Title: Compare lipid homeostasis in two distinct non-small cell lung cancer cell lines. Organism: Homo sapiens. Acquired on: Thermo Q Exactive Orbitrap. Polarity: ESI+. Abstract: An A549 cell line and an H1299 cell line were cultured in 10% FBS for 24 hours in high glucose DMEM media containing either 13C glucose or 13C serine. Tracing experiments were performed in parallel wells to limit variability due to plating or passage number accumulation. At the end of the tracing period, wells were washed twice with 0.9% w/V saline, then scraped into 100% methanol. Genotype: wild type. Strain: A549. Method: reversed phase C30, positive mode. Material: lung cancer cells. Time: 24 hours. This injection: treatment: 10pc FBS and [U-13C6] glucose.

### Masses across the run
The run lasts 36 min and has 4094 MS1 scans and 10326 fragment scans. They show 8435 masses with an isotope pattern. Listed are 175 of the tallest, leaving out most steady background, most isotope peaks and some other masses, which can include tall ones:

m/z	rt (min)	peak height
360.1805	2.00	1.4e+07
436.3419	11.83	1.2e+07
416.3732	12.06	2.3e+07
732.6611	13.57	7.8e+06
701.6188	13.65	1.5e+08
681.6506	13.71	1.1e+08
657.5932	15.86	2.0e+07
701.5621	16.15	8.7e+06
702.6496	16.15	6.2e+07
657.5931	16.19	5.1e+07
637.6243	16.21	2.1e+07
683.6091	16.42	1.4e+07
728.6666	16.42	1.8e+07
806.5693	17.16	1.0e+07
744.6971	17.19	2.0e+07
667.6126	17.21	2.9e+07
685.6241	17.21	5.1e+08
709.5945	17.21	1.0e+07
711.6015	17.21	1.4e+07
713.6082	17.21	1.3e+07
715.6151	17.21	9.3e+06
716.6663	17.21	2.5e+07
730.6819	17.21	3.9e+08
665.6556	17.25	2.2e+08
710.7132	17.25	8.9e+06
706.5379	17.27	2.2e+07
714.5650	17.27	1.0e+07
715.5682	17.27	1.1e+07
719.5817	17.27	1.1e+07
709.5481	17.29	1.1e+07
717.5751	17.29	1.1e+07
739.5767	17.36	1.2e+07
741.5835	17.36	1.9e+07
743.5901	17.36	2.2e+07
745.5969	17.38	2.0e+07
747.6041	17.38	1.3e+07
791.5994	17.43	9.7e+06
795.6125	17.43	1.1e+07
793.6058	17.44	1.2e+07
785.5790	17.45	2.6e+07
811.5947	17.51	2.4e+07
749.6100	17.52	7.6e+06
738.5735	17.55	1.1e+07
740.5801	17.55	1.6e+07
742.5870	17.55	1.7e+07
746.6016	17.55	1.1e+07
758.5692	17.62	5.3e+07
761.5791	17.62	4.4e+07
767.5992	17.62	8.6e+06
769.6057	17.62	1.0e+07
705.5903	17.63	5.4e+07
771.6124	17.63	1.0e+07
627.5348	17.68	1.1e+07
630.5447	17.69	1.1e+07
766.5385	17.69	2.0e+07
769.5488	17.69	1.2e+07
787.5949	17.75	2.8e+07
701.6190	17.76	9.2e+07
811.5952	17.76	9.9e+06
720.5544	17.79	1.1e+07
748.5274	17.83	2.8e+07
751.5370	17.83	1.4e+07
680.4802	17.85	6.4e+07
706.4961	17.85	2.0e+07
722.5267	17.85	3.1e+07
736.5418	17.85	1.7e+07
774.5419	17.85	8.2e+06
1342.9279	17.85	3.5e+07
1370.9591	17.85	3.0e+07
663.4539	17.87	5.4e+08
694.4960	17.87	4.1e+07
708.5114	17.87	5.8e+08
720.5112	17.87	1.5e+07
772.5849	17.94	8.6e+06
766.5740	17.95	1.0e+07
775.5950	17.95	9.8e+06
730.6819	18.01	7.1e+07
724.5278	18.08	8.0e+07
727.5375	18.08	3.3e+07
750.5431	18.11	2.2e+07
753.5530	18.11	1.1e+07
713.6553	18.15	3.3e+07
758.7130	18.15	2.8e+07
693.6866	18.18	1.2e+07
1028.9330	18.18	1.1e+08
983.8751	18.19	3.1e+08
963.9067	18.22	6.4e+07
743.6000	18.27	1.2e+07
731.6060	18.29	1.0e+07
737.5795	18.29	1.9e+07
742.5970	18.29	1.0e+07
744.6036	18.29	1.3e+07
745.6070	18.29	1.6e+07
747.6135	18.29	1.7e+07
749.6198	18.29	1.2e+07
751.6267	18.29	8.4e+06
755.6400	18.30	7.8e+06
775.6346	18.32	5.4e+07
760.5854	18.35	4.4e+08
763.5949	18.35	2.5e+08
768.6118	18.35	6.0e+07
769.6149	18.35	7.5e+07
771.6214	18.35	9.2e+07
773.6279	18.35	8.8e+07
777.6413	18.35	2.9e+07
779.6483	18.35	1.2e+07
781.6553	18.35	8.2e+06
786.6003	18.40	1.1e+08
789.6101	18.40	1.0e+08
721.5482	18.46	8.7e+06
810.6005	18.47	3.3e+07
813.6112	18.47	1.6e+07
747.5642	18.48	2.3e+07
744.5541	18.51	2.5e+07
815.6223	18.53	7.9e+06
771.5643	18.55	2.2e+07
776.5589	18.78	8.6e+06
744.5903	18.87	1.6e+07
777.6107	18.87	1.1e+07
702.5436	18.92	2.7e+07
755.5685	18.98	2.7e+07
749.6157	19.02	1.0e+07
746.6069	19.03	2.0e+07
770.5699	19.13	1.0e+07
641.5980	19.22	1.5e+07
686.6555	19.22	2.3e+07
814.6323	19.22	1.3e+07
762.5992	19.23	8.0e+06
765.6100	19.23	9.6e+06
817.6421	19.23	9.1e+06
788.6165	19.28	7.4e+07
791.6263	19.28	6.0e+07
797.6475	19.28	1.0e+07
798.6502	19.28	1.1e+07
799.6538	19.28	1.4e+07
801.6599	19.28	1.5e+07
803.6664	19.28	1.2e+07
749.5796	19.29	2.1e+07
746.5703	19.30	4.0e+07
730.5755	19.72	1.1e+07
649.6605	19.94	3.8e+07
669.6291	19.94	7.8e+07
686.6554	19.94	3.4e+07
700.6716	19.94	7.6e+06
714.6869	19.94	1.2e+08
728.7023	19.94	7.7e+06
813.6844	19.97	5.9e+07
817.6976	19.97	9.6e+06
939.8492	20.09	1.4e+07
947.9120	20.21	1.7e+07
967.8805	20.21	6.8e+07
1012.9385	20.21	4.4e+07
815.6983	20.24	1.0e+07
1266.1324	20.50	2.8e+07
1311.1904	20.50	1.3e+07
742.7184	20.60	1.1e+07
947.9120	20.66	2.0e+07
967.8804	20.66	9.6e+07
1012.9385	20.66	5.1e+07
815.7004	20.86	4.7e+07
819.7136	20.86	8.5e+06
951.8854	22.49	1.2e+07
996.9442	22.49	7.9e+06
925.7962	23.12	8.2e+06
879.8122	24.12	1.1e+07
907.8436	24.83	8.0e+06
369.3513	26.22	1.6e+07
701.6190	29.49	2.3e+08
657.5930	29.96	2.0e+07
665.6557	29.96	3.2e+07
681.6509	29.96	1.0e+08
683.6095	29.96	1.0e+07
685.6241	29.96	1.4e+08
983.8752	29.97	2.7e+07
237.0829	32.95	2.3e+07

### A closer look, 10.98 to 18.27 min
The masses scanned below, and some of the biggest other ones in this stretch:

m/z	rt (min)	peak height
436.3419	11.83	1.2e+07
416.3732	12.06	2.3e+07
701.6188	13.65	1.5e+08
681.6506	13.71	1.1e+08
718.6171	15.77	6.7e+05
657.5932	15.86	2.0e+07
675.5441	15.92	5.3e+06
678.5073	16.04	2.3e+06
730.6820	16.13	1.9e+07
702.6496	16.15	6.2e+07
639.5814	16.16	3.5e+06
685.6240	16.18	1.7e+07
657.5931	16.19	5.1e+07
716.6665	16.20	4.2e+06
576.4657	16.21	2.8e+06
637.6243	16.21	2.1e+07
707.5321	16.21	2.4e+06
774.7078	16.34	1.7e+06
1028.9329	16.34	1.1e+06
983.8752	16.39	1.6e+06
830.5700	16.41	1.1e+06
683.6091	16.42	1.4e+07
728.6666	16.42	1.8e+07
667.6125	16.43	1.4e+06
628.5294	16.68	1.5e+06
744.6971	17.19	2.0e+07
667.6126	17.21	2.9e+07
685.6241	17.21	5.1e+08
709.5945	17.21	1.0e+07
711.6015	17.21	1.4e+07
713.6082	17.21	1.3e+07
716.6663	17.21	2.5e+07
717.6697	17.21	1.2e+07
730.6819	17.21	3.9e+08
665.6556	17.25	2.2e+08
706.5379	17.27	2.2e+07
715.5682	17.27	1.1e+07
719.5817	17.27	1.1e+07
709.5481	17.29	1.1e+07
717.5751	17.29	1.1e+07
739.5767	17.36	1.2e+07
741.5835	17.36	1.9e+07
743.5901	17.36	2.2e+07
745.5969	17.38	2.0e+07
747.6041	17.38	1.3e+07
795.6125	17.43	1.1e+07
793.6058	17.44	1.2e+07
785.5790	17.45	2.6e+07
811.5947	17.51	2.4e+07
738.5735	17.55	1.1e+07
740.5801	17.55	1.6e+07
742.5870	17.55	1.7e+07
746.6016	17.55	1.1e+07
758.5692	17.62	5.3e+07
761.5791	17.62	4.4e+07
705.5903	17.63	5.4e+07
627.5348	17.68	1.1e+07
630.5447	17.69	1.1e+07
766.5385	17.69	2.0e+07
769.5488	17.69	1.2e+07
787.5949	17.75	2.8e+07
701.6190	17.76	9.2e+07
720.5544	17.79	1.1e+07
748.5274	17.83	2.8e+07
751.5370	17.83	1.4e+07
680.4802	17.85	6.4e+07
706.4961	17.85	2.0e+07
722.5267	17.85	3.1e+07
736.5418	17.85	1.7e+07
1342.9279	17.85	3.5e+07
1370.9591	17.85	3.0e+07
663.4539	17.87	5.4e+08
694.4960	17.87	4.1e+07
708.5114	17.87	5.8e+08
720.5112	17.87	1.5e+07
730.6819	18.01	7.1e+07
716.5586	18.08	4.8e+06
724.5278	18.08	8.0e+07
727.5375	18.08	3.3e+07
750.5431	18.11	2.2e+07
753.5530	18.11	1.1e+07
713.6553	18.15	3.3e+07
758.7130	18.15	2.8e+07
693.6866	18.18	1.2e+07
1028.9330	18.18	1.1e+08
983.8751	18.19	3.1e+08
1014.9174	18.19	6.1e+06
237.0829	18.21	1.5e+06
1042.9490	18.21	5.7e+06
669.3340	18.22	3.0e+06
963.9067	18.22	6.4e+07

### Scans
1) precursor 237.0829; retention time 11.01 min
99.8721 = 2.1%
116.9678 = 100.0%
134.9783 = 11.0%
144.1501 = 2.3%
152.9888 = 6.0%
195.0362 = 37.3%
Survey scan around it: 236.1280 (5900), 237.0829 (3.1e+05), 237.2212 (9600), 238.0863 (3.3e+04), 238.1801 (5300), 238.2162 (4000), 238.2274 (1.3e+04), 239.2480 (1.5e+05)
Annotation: Likely inorganic or metal-containing ion.

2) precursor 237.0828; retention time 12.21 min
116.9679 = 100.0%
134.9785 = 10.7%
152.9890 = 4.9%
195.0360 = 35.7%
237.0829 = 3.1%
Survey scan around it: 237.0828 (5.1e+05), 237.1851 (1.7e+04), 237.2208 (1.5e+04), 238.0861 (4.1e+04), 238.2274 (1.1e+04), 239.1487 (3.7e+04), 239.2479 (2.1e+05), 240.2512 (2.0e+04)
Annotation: Likely inorganic or metal-containing ion.

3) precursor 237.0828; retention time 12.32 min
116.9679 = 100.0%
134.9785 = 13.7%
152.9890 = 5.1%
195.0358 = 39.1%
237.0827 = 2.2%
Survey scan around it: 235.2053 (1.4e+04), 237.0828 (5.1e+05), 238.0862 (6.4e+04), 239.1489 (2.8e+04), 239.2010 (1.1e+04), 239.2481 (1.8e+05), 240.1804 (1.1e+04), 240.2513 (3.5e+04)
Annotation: Likely inorganic or metal-containing ion.

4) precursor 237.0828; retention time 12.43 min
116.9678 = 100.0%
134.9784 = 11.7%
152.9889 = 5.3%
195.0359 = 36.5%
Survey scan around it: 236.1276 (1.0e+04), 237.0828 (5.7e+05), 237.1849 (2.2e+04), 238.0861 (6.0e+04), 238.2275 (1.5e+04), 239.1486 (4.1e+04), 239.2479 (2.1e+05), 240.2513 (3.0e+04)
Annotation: Likely inorganic or metal-containing ion.

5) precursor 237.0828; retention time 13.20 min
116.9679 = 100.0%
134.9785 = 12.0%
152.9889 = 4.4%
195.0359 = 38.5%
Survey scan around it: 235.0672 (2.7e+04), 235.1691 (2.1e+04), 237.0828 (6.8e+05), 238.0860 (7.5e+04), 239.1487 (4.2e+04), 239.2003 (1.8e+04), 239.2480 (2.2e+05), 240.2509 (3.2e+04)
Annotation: Likely inorganic or metal-containing ion.

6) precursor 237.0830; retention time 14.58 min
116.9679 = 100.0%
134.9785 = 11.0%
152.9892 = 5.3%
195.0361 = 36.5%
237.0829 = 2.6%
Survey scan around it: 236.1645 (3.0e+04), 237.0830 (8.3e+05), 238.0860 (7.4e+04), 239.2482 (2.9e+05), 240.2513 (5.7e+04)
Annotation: Likely inorganic or metal-containing ion.

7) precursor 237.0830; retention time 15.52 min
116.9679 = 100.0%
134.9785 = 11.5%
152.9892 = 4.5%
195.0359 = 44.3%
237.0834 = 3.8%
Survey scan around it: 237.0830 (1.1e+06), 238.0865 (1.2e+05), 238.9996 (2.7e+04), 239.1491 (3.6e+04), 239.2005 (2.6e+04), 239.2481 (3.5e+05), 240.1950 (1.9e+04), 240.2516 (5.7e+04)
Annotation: Likely inorganic or metal-containing ion.

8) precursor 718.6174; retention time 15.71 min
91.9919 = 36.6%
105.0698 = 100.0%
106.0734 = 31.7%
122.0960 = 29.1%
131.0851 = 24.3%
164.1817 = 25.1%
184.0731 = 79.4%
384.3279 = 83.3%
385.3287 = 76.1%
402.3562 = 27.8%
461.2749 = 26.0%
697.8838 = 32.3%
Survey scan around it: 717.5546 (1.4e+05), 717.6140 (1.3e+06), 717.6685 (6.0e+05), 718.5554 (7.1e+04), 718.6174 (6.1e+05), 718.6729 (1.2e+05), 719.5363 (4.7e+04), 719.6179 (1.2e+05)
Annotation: Small ions: 131.0851 C10H11+, 122.0960 C8H12N+, 105.0698 C8H9+.

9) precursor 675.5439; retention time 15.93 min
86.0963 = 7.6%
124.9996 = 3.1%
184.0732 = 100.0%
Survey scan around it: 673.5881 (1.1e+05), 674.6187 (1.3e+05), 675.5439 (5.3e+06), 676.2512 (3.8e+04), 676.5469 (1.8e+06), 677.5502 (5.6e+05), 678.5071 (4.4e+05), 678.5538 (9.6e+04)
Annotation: SM 32:1;O2, C37H75N2O6P, [M+H]+; sphingomyelin by its class-specific fragments.
Peak formulas, by exact mass: 86.0963 C5H12N+; 184.0732 C5H15NO4P+

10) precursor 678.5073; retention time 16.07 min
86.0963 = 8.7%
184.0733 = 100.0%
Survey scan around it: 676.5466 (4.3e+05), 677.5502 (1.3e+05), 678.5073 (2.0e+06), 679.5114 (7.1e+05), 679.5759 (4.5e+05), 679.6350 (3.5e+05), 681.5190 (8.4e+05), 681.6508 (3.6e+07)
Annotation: Level 3: PC 28:0 | C36H72NO8P | [M+H]+. Only the total of carbons and double bonds is known.
Peak formulas, by exact mass: 86.0963 C5H12N+; 184.0733 C5H15NO4P+

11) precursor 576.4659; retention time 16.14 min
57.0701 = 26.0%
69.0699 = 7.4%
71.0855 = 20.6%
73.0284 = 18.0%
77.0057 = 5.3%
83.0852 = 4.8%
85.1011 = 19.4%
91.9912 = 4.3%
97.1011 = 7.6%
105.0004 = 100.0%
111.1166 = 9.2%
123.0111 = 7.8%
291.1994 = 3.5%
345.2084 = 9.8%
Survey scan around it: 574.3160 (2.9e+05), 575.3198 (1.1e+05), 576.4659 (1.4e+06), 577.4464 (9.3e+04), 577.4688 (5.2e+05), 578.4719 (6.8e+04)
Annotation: Likely formula C32H62O5S ([M+NH4]+, ion C32H66NO5S+). Likely class: Carboxylic acids and derivatives.
Peak formulas, by exact mass: 57.0701 C4H9+; 69.0699 C5H9+; 71.0855 C5H11+; 73.0284 C3H5O2+; 77.0057 C2H5OS+; 83.0852 C6H11+; 85.1011 C6H13+; 97.1011 C7H13+; 105.0004 C3H5O2S+; 111.1166 C8H15+; 123.0111 C3H7O3S+
Chance of each structure for C32H62O5S [M+NH4]+: CCCCCCCCCCCCCCOC(=O)CCS(=O)CCC(=O)OCCCCCCCCCCCC (in silico) 20%; other 80%

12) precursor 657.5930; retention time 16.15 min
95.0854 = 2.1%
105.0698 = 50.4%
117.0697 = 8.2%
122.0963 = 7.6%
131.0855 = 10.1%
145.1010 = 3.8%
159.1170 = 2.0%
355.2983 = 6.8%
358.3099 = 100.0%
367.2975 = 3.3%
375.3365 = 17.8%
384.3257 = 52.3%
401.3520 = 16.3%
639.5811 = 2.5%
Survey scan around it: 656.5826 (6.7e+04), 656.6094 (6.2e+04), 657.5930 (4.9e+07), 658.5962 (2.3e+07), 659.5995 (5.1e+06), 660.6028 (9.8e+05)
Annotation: Tentative composition C42H77N2O3+.
Peak formulas, by exact mass: 105.0698 C8H9+; 117.0697 C9H9+; 122.0963 C8H12N+; 131.0855 C10H11+; 355.2983 C25H39O+; 358.3099 C24H40NO+; 375.3365 C24H43N2O+; 384.3257 C26H42NO+; 401.3520 C26H45N2O+

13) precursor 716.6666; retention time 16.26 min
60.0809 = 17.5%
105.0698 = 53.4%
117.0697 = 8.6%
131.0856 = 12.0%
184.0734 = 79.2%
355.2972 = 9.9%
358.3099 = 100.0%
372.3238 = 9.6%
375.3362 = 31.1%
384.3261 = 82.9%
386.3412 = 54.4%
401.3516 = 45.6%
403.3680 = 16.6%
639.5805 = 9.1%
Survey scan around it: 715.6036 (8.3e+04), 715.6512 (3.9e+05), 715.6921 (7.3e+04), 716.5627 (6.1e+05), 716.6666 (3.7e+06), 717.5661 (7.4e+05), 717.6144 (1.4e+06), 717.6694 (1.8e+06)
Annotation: Small ions: 131.0856 C10H11+, 117.0697 C9H9+, 105.0698 C8H9+, 60.0809 C3H10N+. Tentative formulas, best first: C43H91NO4P+ 0.23.

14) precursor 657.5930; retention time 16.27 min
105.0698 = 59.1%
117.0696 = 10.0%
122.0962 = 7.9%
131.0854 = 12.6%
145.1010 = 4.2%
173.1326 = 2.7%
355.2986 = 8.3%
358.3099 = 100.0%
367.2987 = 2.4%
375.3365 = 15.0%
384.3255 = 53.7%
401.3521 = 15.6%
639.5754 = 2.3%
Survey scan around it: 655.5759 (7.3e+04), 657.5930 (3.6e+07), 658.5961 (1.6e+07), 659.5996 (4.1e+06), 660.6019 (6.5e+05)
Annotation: Tentative composition C42H77N2O3+.
Peak formulas, by exact mass: 105.0698 C8H9+; 117.0696 C9H9+; 122.0962 C8H12N+; 131.0854 C10H11+; 145.1010 C11H13+; 355.2986 C25H39O+; 358.3099 C24H40NO+; 375.3365 C24H43N2O+; 384.3255 C26H42NO+; 401.3521 C26H45N2O+

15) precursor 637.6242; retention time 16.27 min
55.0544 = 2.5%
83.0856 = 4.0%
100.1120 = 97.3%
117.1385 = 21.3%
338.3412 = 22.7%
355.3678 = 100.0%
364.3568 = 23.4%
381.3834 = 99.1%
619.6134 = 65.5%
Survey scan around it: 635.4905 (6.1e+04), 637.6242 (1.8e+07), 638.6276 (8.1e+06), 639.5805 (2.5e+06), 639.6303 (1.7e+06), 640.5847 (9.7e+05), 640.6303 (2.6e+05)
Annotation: Likely formula C40H80N2O3 ([M+H]+, ion C40H81N2O3+). Likely class: Fatty Acyls.
Peak formulas, by exact mass: 83.0856 C6H11+; 100.1120 C6H14N+; 117.1385 C6H17N2+; 338.3412 C22H44NO+; 355.3678 C22H47N2O+; 364.3568 C24H46NO+; 381.3834 C24H49N2O+; 619.6134 C40H79N2O2+ (H2O lost)

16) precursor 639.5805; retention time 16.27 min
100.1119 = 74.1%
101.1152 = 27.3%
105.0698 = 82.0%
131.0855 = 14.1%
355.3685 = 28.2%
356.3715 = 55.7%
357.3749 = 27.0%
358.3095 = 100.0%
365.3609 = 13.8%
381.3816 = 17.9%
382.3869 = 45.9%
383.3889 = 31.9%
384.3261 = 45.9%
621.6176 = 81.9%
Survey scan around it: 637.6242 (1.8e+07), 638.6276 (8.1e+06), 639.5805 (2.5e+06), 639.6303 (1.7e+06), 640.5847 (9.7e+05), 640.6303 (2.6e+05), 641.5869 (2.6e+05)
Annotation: Small ions: 131.0855 C10H11+, 105.0698 C8H9+, 100.1119 C6H14N+.

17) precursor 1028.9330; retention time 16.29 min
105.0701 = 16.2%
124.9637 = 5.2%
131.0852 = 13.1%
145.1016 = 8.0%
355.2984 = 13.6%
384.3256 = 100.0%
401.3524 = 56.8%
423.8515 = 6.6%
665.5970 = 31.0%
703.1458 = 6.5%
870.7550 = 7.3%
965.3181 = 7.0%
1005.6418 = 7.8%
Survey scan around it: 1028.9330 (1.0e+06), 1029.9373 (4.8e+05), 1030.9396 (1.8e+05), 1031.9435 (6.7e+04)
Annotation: Small ions: 145.1016 C11H13+, 131.0852 C10H11+, 105.0701 C8H9+.

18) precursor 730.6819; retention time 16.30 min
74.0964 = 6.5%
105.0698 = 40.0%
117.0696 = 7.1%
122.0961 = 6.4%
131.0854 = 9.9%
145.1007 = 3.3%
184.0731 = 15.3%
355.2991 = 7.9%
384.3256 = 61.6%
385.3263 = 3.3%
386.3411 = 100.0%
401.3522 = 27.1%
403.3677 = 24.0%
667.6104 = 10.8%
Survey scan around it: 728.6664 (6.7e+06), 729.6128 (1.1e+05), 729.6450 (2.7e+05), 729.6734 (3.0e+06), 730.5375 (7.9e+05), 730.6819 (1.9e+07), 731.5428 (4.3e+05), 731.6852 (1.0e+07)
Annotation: Small ions: 131.0854 C10H11+, 122.0961 C8H12N+, 117.0696 C9H9+, 105.0698 C8H9+, 74.0964 C4H12N+. Tentative formulas, best first: C44H93NO4P+ 0.12; C46H88N3O3+ 0.11.

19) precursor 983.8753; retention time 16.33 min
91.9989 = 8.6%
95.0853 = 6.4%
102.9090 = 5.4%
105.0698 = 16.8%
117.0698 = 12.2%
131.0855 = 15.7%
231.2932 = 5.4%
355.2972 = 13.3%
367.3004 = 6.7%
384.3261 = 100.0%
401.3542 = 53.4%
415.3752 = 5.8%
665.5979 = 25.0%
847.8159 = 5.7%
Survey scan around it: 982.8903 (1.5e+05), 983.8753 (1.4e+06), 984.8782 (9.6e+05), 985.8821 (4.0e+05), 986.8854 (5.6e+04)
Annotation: Small ions: 131.0855 C10H11+, 117.0698 C9H9+, 105.0698 C8H9+, 95.0853 C7H11+.

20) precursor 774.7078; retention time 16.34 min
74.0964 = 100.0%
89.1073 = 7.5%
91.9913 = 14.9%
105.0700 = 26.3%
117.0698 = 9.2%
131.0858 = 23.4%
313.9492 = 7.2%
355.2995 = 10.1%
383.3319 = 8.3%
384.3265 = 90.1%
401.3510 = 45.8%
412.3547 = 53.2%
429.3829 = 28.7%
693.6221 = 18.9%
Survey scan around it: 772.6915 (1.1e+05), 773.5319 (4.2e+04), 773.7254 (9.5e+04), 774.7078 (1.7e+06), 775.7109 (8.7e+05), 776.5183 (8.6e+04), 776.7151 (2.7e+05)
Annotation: Small ions: 131.0858 C10H11+, 117.0698 C9H9+, 105.0700 C8H9+, 89.1073 C4H13N2+, 74.0964 C4H12N+.

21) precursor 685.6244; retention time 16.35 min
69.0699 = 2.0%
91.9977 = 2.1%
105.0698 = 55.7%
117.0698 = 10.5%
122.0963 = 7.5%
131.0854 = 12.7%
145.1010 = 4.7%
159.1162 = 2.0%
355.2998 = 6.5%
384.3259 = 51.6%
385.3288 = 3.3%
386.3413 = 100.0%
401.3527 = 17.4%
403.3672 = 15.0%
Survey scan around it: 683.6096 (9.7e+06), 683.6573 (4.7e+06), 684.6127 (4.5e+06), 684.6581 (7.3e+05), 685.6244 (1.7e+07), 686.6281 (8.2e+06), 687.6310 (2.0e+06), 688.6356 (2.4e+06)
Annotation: Tentative composition C44H81N2O3+.
Peak formulas, by exact mass: 105.0698 C8H9+; 117.0698 C9H9+; 122.0963 C8H12N+; 131.0854 C10H11+; 145.1010 C11H13+; 355.2998 C25H39O+; 384.3259 C26H42NO+; 386.3413 C26H44NO+; 401.3527 C26H45N2O+; 403.3672 C26H47N2O+
Chance of each structure for C44H80N2O3 [M+H]+: CCCCCCCCCCCCCCCCCC(=O)NCc1cccc(CNC(=O)CCCCCCCCCCC(O)CCCCCC)c1 15%; CCCCCCCCCCCCCCCCCC(=O)NCc1ccc(CNC(=O)CCCCCCCCCCC(O)CCCCCC)cc1 (in silico) 4%; other 81%

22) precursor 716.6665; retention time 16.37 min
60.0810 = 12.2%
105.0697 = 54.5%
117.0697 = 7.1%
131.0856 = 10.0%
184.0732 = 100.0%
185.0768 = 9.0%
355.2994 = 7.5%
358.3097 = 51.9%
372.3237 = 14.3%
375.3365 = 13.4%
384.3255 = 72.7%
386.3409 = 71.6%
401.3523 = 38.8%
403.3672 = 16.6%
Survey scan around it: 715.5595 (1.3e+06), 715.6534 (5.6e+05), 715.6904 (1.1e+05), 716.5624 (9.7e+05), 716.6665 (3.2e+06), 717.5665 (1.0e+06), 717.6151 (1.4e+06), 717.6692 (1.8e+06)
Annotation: Small ions: 131.0856 C10H11+, 117.0697 C9H9+, 105.0697 C8H9+, 60.0810 C3H10N+. Tentative formulas, best first: C43H91NO4P+ 0.14.

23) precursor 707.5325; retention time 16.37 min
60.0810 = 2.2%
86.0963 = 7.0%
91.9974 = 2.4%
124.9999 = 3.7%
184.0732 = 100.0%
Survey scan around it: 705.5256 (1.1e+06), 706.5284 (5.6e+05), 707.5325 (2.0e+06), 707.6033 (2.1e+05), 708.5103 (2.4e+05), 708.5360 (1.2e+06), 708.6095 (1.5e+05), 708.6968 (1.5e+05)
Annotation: A weak lead: PC 29:1, C37H72NO8P, [M+NH4]+. A better scan would help confirm this.
Peak formulas, by exact mass: 86.0963 C5H12N+; 184.0732 C5H15NO4P+

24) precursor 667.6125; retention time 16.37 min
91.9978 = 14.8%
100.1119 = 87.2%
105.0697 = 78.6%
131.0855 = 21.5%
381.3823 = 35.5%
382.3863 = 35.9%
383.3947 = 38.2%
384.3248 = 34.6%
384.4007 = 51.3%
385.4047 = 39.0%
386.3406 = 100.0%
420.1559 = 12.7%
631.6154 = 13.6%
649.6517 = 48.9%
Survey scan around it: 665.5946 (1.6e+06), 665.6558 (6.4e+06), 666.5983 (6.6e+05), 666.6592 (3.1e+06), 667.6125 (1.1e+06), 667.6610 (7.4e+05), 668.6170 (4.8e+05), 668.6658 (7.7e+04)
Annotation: Tentative formulas, best first: C44H79N2O2+ 0.56. If C44H79N2O2+: assigned ions: 386.3406 C26H44NO+, 385.4047 C25H53O2+, 384.3248 C26H42NO+, 381.3823 C24H49N2O+, 131.0855 C10H11+, 105.0697 C8H9+, 100.1119 C6H14N+.

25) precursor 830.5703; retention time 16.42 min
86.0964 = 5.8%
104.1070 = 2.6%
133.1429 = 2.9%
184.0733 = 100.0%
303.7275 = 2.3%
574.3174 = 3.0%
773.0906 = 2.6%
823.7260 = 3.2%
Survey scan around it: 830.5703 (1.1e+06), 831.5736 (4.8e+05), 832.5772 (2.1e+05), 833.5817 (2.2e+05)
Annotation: Level 3: PC 40:8 | C48H80NO8P | [M+H]+.
Peak formulas, by exact mass: 86.0964 C5H12N+; 184.0733 C5H15NO4P+

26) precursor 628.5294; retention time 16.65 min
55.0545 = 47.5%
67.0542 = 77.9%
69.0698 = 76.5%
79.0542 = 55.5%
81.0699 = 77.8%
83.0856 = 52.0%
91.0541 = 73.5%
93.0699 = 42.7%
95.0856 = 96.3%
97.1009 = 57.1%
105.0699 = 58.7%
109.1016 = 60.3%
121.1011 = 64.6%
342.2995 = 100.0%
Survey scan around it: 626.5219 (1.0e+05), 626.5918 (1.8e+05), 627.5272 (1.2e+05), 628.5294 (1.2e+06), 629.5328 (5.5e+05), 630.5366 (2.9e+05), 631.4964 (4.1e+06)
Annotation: The ion is best explained as C40H70NO4+.
Peak formulas, by exact mass: 55.0545 C4H7+; 67.0542 C5H7+; 69.0698 C5H9+; 79.0542 C6H7+; 81.0699 C6H9+; 83.0856 C6H11+; 91.0541 C7H7+; 93.0699 C7H9+; 95.0856 C7H11+; 97.1009 C7H13+; 105.0699 C8H9+; 109.1016 C8H13+; 121.1011 C9H13+; 342.2995 C20H40NO3+

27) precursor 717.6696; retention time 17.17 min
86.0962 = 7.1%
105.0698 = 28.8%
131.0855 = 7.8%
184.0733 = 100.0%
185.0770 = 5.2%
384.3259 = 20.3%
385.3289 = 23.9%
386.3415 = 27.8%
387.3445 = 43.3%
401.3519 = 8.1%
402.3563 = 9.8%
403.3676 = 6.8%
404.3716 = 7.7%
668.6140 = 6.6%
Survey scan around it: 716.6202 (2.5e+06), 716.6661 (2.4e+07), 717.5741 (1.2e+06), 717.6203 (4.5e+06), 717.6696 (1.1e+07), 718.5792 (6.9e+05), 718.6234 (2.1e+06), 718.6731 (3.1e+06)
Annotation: Small ions: 131.0855 C10H11+, 105.0698 C8H9+, 86.0962 C5H12N+.

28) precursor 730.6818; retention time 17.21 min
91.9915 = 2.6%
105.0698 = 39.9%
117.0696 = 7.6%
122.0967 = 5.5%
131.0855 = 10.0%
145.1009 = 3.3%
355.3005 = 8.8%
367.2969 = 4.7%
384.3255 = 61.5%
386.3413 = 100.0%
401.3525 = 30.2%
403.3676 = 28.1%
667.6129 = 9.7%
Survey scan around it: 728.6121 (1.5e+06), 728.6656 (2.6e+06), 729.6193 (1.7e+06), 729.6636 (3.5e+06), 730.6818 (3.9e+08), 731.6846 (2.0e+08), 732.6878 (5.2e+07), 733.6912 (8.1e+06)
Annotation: Small ions: 131.0855 C10H11+, 122.0967 C8H12N+, 117.0696 C9H9+, 105.0698 C8H9+. Tentative formulas, best first: C46H88N3O3+ 0.50.

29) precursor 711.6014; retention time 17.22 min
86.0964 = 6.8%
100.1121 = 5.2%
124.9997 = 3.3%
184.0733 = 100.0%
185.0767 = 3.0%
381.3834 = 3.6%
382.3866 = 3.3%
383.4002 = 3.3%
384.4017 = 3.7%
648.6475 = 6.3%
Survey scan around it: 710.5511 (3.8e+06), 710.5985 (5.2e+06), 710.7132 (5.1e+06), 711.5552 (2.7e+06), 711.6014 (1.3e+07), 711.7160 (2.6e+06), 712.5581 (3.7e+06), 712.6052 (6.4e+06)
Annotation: Small ions: 100.1121 C6H14N+, 86.0964 C5H12N+.

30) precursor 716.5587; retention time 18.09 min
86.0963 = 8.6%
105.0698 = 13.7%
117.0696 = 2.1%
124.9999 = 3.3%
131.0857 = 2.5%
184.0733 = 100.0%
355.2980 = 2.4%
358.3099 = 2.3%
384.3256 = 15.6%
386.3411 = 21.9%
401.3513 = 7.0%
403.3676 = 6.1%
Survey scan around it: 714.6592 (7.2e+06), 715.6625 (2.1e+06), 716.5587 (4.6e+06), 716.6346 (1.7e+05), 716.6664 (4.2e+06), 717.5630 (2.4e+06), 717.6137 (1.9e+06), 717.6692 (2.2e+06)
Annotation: ether phosphatidylcholine; PC O-32:2; C40H78NO7P; [M+H]+.
Peak formulas, by exact mass: 86.0963 C5H12N+; 105.0698 C8H9+; 184.0733 C5H15NO4P+; 384.3256 C26H42NO+; 386.3411 C26H44NO+

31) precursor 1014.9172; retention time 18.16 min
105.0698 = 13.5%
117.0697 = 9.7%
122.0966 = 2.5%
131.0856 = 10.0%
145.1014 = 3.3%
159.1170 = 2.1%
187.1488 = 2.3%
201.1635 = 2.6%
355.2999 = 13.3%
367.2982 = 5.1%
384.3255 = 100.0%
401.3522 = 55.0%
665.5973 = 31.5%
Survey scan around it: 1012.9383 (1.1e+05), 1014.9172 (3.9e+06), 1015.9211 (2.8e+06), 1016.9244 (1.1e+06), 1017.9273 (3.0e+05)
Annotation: Small ions: 131.0856 C10H11+, 117.0697 C9H9+, 105.0698 C8H9+.

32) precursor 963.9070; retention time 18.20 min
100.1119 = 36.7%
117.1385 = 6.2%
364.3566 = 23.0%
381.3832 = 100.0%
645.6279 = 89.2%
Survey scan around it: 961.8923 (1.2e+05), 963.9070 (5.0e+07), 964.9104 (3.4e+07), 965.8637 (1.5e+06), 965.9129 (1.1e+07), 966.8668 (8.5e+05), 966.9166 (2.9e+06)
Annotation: Small ions: 117.1385 C6H17N2+, 100.1119 C6H14N+.

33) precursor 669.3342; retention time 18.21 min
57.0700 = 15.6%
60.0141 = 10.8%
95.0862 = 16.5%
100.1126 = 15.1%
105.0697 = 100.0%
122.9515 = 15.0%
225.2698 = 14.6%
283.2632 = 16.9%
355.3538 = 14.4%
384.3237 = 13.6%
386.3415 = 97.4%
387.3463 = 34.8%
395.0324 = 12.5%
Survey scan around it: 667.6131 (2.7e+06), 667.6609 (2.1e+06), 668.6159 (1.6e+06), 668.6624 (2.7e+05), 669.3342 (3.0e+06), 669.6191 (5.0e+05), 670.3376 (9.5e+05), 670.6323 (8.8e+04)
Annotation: Small ions: 105.0697 C8H9+, 100.1126 C6H14N+, 95.0862 C7H11+, 57.0700 C4H9+.

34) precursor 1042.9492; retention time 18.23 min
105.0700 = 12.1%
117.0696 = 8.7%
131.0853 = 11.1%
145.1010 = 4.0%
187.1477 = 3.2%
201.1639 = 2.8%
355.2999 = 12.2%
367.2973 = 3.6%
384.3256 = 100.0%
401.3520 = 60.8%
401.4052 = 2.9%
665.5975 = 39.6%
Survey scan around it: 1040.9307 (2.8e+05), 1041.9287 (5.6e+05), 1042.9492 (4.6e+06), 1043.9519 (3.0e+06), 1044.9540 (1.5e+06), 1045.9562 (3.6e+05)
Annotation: Small ions: 131.0853 C10H11+, 117.0696 C9H9+, 105.0700 C8H9+.

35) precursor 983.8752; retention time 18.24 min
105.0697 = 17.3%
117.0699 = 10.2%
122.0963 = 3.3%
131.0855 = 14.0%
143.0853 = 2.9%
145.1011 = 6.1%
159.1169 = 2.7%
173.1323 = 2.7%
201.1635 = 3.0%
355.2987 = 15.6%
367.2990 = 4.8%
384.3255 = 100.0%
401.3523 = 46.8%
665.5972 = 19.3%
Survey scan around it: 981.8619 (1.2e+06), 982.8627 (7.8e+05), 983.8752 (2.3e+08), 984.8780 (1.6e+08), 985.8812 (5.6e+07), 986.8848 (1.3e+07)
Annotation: Small ions: 145.1011 C11H13+, 131.0855 C10H11+, 117.0699 C9H9+, 105.0697 C8H9+.

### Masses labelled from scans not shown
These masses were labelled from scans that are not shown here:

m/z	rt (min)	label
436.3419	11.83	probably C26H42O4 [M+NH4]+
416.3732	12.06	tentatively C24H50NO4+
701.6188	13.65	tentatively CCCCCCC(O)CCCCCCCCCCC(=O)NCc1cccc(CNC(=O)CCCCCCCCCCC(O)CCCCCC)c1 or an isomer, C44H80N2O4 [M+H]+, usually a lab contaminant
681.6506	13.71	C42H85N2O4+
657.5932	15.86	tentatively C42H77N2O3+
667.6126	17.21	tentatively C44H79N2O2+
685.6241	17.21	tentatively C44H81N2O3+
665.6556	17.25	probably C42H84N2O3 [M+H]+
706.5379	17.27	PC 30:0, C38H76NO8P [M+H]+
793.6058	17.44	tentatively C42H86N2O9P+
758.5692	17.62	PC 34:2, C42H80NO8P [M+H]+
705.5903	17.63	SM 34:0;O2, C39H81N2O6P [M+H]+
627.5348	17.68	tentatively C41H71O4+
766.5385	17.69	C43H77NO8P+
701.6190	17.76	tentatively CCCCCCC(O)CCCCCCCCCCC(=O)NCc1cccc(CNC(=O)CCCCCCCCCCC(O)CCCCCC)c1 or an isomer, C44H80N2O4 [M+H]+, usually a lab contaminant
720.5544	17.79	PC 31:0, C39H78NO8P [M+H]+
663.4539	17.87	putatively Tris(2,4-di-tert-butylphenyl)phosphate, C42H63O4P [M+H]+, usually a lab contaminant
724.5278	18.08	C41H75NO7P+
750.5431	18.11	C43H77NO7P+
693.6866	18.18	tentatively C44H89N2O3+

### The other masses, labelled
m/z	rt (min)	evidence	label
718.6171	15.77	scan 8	no label
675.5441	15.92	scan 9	SM 32:1;O2, C37H75N2O6P [M+H]+
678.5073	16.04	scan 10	PC 28:0, C36H72NO8P [M+H]+
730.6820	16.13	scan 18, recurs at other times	no label (perhaps background, or a peak's tail)
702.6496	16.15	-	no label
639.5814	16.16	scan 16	no label
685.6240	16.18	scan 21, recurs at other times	tentatively C44H81N2O3+ (perhaps background, or a peak's tail)
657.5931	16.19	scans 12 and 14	tentatively C42H77N2O3+
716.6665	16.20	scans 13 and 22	no label
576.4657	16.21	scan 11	probably C32H62O5S [M+NH4]+
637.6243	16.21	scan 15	probably C40H80N2O3 [M+H]+
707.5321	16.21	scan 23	tentatively PC 29:1, C37H72NO8P [M+NH4]+
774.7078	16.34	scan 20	no label
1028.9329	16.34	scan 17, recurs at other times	no label (perhaps background, or a peak's tail)
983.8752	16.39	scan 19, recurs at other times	no label (perhaps background, or a peak's tail)
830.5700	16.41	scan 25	PC 40:8, C48H80NO8P [M+H]+
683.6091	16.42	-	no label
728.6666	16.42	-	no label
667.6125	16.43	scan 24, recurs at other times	no label (perhaps background, or a peak's tail)
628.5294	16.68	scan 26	C40H70NO4+
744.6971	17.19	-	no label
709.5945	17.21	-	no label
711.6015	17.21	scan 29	no label
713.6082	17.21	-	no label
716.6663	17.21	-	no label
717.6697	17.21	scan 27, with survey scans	probably an isotope peak of 716.6663
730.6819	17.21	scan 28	no label
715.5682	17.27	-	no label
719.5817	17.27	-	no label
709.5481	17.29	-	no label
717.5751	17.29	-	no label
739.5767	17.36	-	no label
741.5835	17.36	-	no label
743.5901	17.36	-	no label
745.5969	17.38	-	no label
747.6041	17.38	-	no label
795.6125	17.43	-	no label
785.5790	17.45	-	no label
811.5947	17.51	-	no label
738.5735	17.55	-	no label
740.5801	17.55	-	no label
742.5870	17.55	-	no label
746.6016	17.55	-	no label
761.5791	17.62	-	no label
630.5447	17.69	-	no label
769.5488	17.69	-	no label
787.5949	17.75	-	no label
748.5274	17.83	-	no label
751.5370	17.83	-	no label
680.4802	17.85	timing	probably [M+NH4]+ of the molecule that gives 663.4539 (putatively Tris(2,4-di-tert-butylphenyl)phosphate), usually a lab contaminant
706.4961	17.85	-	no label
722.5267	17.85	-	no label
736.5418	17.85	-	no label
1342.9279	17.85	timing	probably [2M+NH4]+ of the molecule that gives 663.4539 (putatively Tris(2,4-di-tert-butylphenyl)phosphate), usually a lab contaminant
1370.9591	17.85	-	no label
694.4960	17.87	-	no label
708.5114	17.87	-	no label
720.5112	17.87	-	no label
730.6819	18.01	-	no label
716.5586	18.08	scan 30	PC O-32:2, C40H78NO7P [M+H]+
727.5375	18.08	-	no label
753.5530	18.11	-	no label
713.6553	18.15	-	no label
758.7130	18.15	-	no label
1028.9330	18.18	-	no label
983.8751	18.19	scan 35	no label
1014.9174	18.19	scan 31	no label
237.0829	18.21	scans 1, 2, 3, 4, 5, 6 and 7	probably an inorganic or metal-containing ion
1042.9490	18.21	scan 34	no label
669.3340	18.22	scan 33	no label
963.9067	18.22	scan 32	no label

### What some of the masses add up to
- At 17.87 min, 3 masses probably come from one molecule, putatively Tris(2,4-di-tert-butylphenyl)phosphate (C42H63O4P), usually a lab contaminant: 663.4539 [M+H]+, 680.4802 [M+NH4]+ and 1342.9279 [2M+NH4]+.